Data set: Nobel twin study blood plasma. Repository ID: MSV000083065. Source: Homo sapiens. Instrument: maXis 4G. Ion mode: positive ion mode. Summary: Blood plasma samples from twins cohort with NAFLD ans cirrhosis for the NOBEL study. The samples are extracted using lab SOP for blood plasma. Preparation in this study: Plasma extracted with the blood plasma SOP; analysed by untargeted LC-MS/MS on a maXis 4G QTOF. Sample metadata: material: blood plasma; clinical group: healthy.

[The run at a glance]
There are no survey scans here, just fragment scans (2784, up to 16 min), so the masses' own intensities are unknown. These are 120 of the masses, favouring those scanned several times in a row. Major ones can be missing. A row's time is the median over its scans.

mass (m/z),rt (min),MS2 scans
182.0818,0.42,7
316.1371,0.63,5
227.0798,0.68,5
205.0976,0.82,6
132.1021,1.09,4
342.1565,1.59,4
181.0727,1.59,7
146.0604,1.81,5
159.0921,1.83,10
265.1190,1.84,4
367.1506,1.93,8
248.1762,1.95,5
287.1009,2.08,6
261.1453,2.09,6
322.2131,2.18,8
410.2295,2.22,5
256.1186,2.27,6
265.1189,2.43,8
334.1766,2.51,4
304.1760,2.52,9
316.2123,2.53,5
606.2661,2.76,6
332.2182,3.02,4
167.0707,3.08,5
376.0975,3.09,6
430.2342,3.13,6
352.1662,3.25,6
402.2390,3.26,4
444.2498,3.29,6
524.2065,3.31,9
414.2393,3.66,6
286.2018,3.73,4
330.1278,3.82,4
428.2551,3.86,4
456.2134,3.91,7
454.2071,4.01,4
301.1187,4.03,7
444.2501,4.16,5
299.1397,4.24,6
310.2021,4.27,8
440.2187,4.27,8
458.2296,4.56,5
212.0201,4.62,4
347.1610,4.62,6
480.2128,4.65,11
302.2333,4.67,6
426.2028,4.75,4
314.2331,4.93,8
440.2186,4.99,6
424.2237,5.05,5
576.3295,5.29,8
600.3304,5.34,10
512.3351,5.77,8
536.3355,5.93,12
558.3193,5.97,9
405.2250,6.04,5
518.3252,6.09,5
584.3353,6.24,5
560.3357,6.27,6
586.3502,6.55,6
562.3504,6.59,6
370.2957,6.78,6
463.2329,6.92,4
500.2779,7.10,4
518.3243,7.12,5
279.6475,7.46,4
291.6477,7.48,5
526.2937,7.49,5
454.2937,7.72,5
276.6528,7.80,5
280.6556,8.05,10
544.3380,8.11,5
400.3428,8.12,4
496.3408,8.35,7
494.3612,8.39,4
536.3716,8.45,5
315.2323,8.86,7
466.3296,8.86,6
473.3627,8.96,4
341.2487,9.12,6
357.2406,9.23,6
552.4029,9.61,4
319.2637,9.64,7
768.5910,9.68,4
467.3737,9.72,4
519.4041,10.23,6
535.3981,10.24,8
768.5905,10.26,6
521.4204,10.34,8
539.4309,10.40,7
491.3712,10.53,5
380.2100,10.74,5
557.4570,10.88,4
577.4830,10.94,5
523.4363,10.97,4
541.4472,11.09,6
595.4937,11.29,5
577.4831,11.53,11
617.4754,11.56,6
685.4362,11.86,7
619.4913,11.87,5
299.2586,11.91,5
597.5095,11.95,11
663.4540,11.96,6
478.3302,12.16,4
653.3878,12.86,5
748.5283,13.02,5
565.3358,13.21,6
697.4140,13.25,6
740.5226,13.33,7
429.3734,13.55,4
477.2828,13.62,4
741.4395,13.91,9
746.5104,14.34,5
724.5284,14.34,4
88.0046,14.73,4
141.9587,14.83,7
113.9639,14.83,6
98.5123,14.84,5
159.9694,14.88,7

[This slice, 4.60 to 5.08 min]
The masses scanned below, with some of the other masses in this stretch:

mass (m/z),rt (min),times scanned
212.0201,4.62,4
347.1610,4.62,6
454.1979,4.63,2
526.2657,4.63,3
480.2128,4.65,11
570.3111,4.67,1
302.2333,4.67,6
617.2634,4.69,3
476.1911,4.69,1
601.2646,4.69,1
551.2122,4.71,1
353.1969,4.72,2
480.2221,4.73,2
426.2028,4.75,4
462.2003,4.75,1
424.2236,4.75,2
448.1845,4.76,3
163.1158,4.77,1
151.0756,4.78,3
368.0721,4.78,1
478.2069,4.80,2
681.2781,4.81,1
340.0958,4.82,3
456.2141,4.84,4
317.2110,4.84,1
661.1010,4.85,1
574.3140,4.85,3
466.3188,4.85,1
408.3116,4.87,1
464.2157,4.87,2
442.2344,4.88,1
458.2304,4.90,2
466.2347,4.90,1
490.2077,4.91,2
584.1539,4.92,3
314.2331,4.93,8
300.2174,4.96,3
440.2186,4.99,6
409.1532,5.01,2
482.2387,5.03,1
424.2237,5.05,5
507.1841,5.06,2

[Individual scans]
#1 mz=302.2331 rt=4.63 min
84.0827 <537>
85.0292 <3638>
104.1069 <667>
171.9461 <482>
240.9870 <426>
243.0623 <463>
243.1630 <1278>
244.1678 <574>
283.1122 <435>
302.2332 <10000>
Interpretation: Tentative composition C16H32NO4+.
Peak assignments:
- 302.2332 precursor
- 104.1069 C5H14NO+
- 85.0292 C4H5O2+

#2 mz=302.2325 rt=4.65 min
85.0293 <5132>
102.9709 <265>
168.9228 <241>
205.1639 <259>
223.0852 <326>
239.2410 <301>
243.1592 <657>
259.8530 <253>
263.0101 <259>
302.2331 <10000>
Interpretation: Tentative composition C16H32NO4+. Class: Fatty Acyls.
Peak assignments:
- 302.2331 precursor
- 243.1592 C13H23O4+
- 85.0293 C4H5O2+

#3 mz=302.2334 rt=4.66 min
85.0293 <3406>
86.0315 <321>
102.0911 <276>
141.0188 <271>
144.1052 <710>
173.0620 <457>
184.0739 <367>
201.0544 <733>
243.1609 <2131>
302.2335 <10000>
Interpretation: Ion formula C16H32NO4+; adduct and structure open.

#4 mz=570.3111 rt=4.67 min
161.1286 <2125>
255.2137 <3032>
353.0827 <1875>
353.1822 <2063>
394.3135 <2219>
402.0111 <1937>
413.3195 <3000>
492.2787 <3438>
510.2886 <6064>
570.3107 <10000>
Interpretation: Tentative composition C29H48NO8S+. This scan alone may not settle the call.

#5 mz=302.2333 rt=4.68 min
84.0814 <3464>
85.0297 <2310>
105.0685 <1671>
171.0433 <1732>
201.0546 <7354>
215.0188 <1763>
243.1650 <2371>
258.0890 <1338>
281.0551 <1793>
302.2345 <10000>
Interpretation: Ion formula C16H32NO4+; adduct and structure open. This scan alone may not settle the call. Much of the strong signal is not assigned to this ion.

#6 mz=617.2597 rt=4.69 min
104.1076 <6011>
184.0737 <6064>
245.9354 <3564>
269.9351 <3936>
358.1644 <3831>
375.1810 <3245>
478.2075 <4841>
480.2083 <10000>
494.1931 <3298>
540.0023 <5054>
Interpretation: Small ions: 104.1076 C5H14NO+.

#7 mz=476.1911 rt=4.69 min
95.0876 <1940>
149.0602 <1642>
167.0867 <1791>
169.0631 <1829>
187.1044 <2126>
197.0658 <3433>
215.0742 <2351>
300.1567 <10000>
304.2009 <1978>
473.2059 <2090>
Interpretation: Tentative composition C24H30NO9+. This scan alone may not settle the call.

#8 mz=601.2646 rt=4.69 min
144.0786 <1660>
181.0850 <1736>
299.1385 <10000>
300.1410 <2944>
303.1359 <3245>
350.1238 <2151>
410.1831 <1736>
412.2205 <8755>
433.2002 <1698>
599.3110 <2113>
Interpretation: Tentative composition C33H37N4O7+. This scan alone may not settle the call.

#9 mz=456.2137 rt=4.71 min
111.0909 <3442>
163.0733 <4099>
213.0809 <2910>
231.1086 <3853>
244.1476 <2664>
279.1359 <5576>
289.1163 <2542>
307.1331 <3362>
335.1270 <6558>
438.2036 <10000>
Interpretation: Tentative composition C24H30N3O6+.

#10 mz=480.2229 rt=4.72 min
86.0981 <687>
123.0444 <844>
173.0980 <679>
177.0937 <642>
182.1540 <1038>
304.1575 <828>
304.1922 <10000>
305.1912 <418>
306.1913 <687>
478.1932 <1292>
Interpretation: Tentative composition C24H34NO9+.
Peak assignments:
- 306.1913 C14H28NO6+
- 305.1912 C22H25O+
- 304.1922 C18H26NO3+
- 182.1540 C11H20NO+
- 123.0444 C7H7O2+

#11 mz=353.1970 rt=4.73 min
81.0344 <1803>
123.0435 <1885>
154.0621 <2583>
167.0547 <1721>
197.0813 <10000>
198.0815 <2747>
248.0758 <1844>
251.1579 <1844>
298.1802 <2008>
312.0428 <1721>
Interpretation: Tentative composition C19H29O6+. This scan alone may not settle the call. Much of the strong signal is not assigned to this ion.

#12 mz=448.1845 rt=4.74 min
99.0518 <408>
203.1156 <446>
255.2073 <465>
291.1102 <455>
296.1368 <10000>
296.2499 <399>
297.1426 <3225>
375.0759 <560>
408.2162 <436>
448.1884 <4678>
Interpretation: Tentative composition C23H27N3NaO5+.
Peak assignments:
- 448.1884 precursor
- 296.1368 C15H19N3NaO2+
- 291.1102 C16H16N2NaO2+
- 203.1156 C10H16N2NaO+

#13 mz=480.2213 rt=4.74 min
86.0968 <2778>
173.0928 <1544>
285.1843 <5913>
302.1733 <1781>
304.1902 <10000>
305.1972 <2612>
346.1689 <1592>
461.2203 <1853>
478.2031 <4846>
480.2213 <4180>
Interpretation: Neutral losses: C6H8O6 to 304.1902. Small ions: 173.0928 C7H13N2O3+, 86.0968 C5H12N+.

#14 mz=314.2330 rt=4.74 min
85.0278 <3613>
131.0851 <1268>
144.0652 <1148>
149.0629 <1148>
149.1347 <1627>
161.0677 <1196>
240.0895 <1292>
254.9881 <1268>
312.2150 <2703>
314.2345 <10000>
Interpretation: Tentative composition C17H32NO4+.

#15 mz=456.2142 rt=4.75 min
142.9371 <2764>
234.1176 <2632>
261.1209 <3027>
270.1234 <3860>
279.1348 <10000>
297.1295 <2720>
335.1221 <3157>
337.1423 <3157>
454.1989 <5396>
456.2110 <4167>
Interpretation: No annotation.

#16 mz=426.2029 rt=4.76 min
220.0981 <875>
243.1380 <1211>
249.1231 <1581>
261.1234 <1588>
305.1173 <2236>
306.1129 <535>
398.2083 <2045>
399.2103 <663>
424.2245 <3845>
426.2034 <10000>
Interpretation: Neutral losses: CO to 398.2083.

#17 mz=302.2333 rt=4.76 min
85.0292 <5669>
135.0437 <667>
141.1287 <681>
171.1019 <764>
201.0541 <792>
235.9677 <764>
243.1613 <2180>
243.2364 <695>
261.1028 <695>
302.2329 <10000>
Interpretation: Tentative composition C16H32NO4+.

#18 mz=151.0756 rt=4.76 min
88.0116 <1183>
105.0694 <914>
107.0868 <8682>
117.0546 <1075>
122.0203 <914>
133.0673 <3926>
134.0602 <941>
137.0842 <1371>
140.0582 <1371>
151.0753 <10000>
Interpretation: Ion C9H11O2+, likely [M+H]+ of C9H10O2; structure open.

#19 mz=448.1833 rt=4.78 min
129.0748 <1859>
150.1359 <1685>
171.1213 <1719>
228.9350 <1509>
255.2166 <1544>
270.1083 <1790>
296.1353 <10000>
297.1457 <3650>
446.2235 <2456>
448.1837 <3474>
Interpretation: No annotation.

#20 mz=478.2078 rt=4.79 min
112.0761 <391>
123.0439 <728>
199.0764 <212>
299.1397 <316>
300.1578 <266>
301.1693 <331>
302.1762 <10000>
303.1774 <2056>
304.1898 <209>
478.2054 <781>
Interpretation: Ion C24H32NO9+, likely [M+H]+ of C24H31NO9; structure open.
Peak assignments:
- 478.2054 precursor
- 302.1762 C18H24NO3+
- 123.0439 C7H7O2+

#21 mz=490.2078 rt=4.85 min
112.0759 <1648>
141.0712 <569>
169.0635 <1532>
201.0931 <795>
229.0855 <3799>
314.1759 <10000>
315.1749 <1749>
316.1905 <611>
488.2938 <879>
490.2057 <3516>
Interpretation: Ion C25H32NO9+, likely [M+H]+ of C25H31NO9; structure open. Class: Organooxygen compounds.
Chance of each structure for C25H31NO9 [M+H]+:
- COc1cc(C=CC=CC=CC(=O)N2CCCCC2)ccc1OC1OC(C(=O)O)C(O)C(O)C1O (in silico) 0.12
- something else 0.88
Peak assignments:
- 490.2057 precursor
- 316.1905 C19H26NO3+
- 315.1749 C23H23O+
- 314.1759 C19H24NO3+
- 229.0855 C14H13O3+
- 112.0759 C6H10NO+

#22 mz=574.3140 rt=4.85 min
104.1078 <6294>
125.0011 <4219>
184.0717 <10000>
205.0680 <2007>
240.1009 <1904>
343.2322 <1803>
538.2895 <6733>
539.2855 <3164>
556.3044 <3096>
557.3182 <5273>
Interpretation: Ion formula C28H49NO9P+; adduct and structure open. This scan alone may not settle the call.

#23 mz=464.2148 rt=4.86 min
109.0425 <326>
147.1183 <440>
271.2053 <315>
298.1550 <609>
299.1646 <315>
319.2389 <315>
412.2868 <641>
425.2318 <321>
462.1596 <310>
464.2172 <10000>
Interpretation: Tentative composition C24H31N3NaO5+. Another ion of the same compound would help confirm this.

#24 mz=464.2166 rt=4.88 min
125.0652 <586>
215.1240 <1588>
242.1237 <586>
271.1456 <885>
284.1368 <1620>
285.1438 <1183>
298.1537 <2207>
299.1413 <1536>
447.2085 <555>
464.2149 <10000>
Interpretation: Ion C24H31N3NaO5+, likely [M+Na]+ of C24H31N3O5; structure open. Another ion of the same compound would help confirm this.
Peak assignments:
- 299.1413 C20H20NaO+
- 298.1537 C15H21N3NaO2+
- 284.1368 C14H19N3NaO2+

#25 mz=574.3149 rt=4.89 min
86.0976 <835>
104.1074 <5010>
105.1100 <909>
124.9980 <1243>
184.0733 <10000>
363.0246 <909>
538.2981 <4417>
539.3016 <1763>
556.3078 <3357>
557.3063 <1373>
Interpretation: Tentative composition C28H49NO9P+.
Chance of each structure for C28H50NO10P [M+H-H2O]+:
- 2-(prostaglandin E2)-glycero-3-phosphocholine, CCCCCC(O)C=CC1C(O)CC(=O)C1CC=CCCCC(=O)OC(CO)COP(=O)([O-])OCC[N+](C)(C)C 0.14
- 2-(prostaglandin H2)-glycero-3-phosphocholine, CCCCCC(O)C=CC1C2CC(OO2)C1CC=CCCCC(=O)OC(CO)COP(=O)([O-])OCC[N+](C)(C)C 0.14
- something else 0.72
Peak assignments:
- 184.0733 C5H15NO4P+
- 104.1074 C5H14NO+
- 86.0976 C5H12N+

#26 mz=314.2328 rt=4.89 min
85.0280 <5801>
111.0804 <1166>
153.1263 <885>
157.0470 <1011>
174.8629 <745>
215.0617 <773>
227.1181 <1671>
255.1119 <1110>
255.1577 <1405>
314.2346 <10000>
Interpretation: Tentative composition C17H32NO4+.

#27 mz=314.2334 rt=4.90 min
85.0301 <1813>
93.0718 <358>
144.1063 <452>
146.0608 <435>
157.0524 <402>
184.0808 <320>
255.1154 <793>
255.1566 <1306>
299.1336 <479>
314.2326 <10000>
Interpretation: Ion formula C17H32NO4+; adduct and structure open. This scan alone may not settle the call.

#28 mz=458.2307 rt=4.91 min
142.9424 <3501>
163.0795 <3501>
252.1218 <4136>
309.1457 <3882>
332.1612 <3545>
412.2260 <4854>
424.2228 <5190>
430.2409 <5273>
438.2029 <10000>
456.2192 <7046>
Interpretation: Neutral losses: CH2O2 to 412.2260.

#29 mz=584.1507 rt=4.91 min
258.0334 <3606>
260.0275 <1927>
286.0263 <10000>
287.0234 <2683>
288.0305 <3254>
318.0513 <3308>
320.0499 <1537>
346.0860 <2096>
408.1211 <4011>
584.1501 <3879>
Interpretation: Ion C26H31ClNO12+, likely [M+H]+ of C26H30ClNO12; structure open.
Chance of each structure for C26H30ClNO12 [M+H]+:
- CCOC(=O)c1c(COCCOC2OC(C(=O)O)C(O)C(O)C2O)nc(C)c(C(=O)OC)c1-c1ccccc1Cl (in silico) 0.11
- something else 0.89
Peak assignments:
- 584.1501 precursor
- 408.1211 C20H23ClNO6+
- 318.0513 C13H15ClO7+•
- 286.0263 C15H9ClNO3+

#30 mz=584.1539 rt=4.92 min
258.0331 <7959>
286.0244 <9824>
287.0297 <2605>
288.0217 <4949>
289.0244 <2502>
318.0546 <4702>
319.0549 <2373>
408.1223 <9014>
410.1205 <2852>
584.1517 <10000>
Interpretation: Tentative composition C26H31ClNO12+.
Chance of each structure for C26H30ClNO12 [M+H]+:
- CCOC(=O)c1c(COCC(=O)OC2OC(CO)C(O)C(O)C2O)nc(C)c(C(=O)OC)c1-c1ccccc1Cl (in silico) 0.11
- something else 0.89
Peak assignments:
- 584.1517 precursor
- 408.1223 C20H23ClNO6+
- 286.0244 C12H11ClO6+•

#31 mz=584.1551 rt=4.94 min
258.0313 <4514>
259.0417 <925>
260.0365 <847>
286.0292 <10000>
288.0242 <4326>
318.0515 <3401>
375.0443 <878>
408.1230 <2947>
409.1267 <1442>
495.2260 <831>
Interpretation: Ion C26H31ClNO12+, likely [M+H]+ of C26H30ClNO12; structure open. This scan alone may not settle the call.
Peak assignments:
- 318.0515 C13H15ClO7+•
- 258.0313 C14H9ClNO2+

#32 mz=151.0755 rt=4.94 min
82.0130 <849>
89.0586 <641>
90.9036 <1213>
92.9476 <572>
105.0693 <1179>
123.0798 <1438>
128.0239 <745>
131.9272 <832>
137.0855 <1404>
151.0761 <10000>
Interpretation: Ion formula C9H11O2+; adduct and structure open.

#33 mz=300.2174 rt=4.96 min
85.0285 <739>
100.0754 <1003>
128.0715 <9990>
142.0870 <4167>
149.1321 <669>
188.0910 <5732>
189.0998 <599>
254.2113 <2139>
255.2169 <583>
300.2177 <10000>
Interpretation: Ion C16H30NO4+, likely [M+H]+ of C16H29NO4; structure open. Class: Carboxylic acids and derivatives.
Chance of each structure for C16H29NO4 [M+H]+:
- 4-(2-ethylhexoxy)-4-oxo-2-pyrrolidin-1-ylbutanoic acid, CCCCC(CC)COC(=O)CC(C(=O)O)N1CCCC1 0.21
- CCCCC(CC)COC(=O)CCN1CCCC1C(=O)O (in silico) 0.08
- something else 0.71
Peak assignments:
- 300.2177 precursor
- 254.2113 C15H28NO2+
- 149.1321 C11H17+
- 142.0870 C7H12NO2+
- 128.0715 C6H10NO2+
- 100.0754 C5H10NO+
- 85.0285 C4H5O2+

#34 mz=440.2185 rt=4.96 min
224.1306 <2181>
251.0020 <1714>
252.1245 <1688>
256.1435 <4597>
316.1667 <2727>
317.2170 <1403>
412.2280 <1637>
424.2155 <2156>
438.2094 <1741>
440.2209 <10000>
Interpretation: Tentative composition C24H30N3O5+.

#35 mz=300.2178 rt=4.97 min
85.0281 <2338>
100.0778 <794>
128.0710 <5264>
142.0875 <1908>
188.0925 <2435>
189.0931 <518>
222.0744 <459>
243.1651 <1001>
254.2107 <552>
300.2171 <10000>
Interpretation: Tentative composition C16H30NO4+.
Peak assignments:
- 300.2171 precursor
- 188.0925 C8H14NO4+
- 128.0710 C6H10NO2+
- 85.0281 C4H5O2+

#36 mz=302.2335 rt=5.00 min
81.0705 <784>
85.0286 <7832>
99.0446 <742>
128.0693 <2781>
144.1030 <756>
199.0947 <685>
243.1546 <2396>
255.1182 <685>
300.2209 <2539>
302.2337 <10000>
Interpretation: Tentative composition C16H32NO4+.
Peak assignments:
- 302.2337 precursor
- 144.1030 C7H14NO2+
- 99.0446 C5H7O2+
- 85.0286 C4H5O2+
- 81.0705 C6H9+

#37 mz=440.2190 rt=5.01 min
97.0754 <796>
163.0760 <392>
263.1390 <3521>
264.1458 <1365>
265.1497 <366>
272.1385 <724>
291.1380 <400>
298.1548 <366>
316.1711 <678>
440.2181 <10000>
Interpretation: Tentative composition C24H30N3O5+. This scan alone may not settle the call.
Peak assignments:
- 440.2181 precursor
- 316.1711 C22H22NO+
- 298.1548 C17H20N3O2+
- 291.1380 C20H19O2+
- 263.1390 C14H19N2O3+
- 163.0760 C10H11O2+
- 97.0754 C5H9N2+

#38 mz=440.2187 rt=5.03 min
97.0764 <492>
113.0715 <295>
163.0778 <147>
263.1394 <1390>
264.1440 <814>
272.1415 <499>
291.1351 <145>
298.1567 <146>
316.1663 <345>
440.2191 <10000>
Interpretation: Tentative composition C24H30N3O5+. This scan alone may not settle the call.
Peak assignments:
- 440.2191 precursor
- 316.1663 C17H22N3O3+
- 298.1567 C19H22O3+•
- 291.1351 C15H19N2O4+
- 272.1415 C17H20O3+•
- 263.1394 C14H19N2O3+
- 113.0715 C5H9N2O+
- 97.0764 C5H9N2+

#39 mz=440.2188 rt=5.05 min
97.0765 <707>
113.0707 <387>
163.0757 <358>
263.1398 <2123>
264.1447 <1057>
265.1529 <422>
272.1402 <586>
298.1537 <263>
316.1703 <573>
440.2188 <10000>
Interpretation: Tentative composition C24H30N3O5+. This scan alone may not settle the call.
Peak assignments:
- 440.2188 precursor
- 316.1703 C22H22NO+
- 298.1537 C14H22N2O5+•
- 272.1402 C15H18N3O2+
- 263.1398 C14H19N2O3+
- 163.0757 C10H11O2+
- 113.0707 C5H9N2O+
- 97.0765 C5H9N2+

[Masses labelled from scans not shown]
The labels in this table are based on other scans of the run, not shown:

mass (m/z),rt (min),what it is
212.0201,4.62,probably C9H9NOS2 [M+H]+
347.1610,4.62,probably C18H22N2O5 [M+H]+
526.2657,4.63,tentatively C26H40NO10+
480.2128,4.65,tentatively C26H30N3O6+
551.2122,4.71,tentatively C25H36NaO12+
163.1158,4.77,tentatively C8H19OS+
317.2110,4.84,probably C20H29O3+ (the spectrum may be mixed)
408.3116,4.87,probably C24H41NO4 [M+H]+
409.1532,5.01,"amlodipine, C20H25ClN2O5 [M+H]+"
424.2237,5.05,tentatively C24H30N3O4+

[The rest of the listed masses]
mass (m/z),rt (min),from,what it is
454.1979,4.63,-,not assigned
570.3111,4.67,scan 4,tentatively C29H48NO8S+
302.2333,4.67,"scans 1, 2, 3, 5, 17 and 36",tentatively C16H32NO4+
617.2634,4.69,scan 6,not assigned
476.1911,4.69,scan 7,tentatively C24H30NO9+
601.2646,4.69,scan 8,tentatively C33H37N4O7+
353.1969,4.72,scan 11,tentatively C19H29O6+ (the spectrum may be mixed)
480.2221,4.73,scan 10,tentatively C24H34NO9+
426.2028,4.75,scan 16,not assigned
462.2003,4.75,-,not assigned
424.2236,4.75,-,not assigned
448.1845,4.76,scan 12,tentatively C23H27N3NaO5+
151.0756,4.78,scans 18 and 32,probably C9H10O2 [M+H]+
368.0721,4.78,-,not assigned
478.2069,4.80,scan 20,probably C24H31NO9 [M+H]+
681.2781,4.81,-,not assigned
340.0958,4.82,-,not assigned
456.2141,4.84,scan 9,tentatively C24H30N3O6+
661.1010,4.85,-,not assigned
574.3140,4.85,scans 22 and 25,probably C28H49NO9P+
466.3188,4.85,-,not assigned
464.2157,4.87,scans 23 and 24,probably C24H31N3O5 [M+Na]+
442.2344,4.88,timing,probably [M+H]+ of the molecule that gives 464.2157 (C24H31N3O5)
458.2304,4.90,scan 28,not assigned
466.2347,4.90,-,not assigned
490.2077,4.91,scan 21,probably C25H31NO9 [M+H]+
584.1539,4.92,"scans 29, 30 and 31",probably C26H30ClNO12 [M+H]+
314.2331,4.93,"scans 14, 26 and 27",tentatively C17H32NO4+
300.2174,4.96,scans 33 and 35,probably C16H29NO4 [M+H]+
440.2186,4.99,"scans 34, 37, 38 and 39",tentatively C24H30N3O5+
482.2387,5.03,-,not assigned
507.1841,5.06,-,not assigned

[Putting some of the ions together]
- At 4.87 min, 2 masses probably come from one molecule, C24H31N3O5: 464.2157 [M+Na]+ and 442.2344 [M+H]+.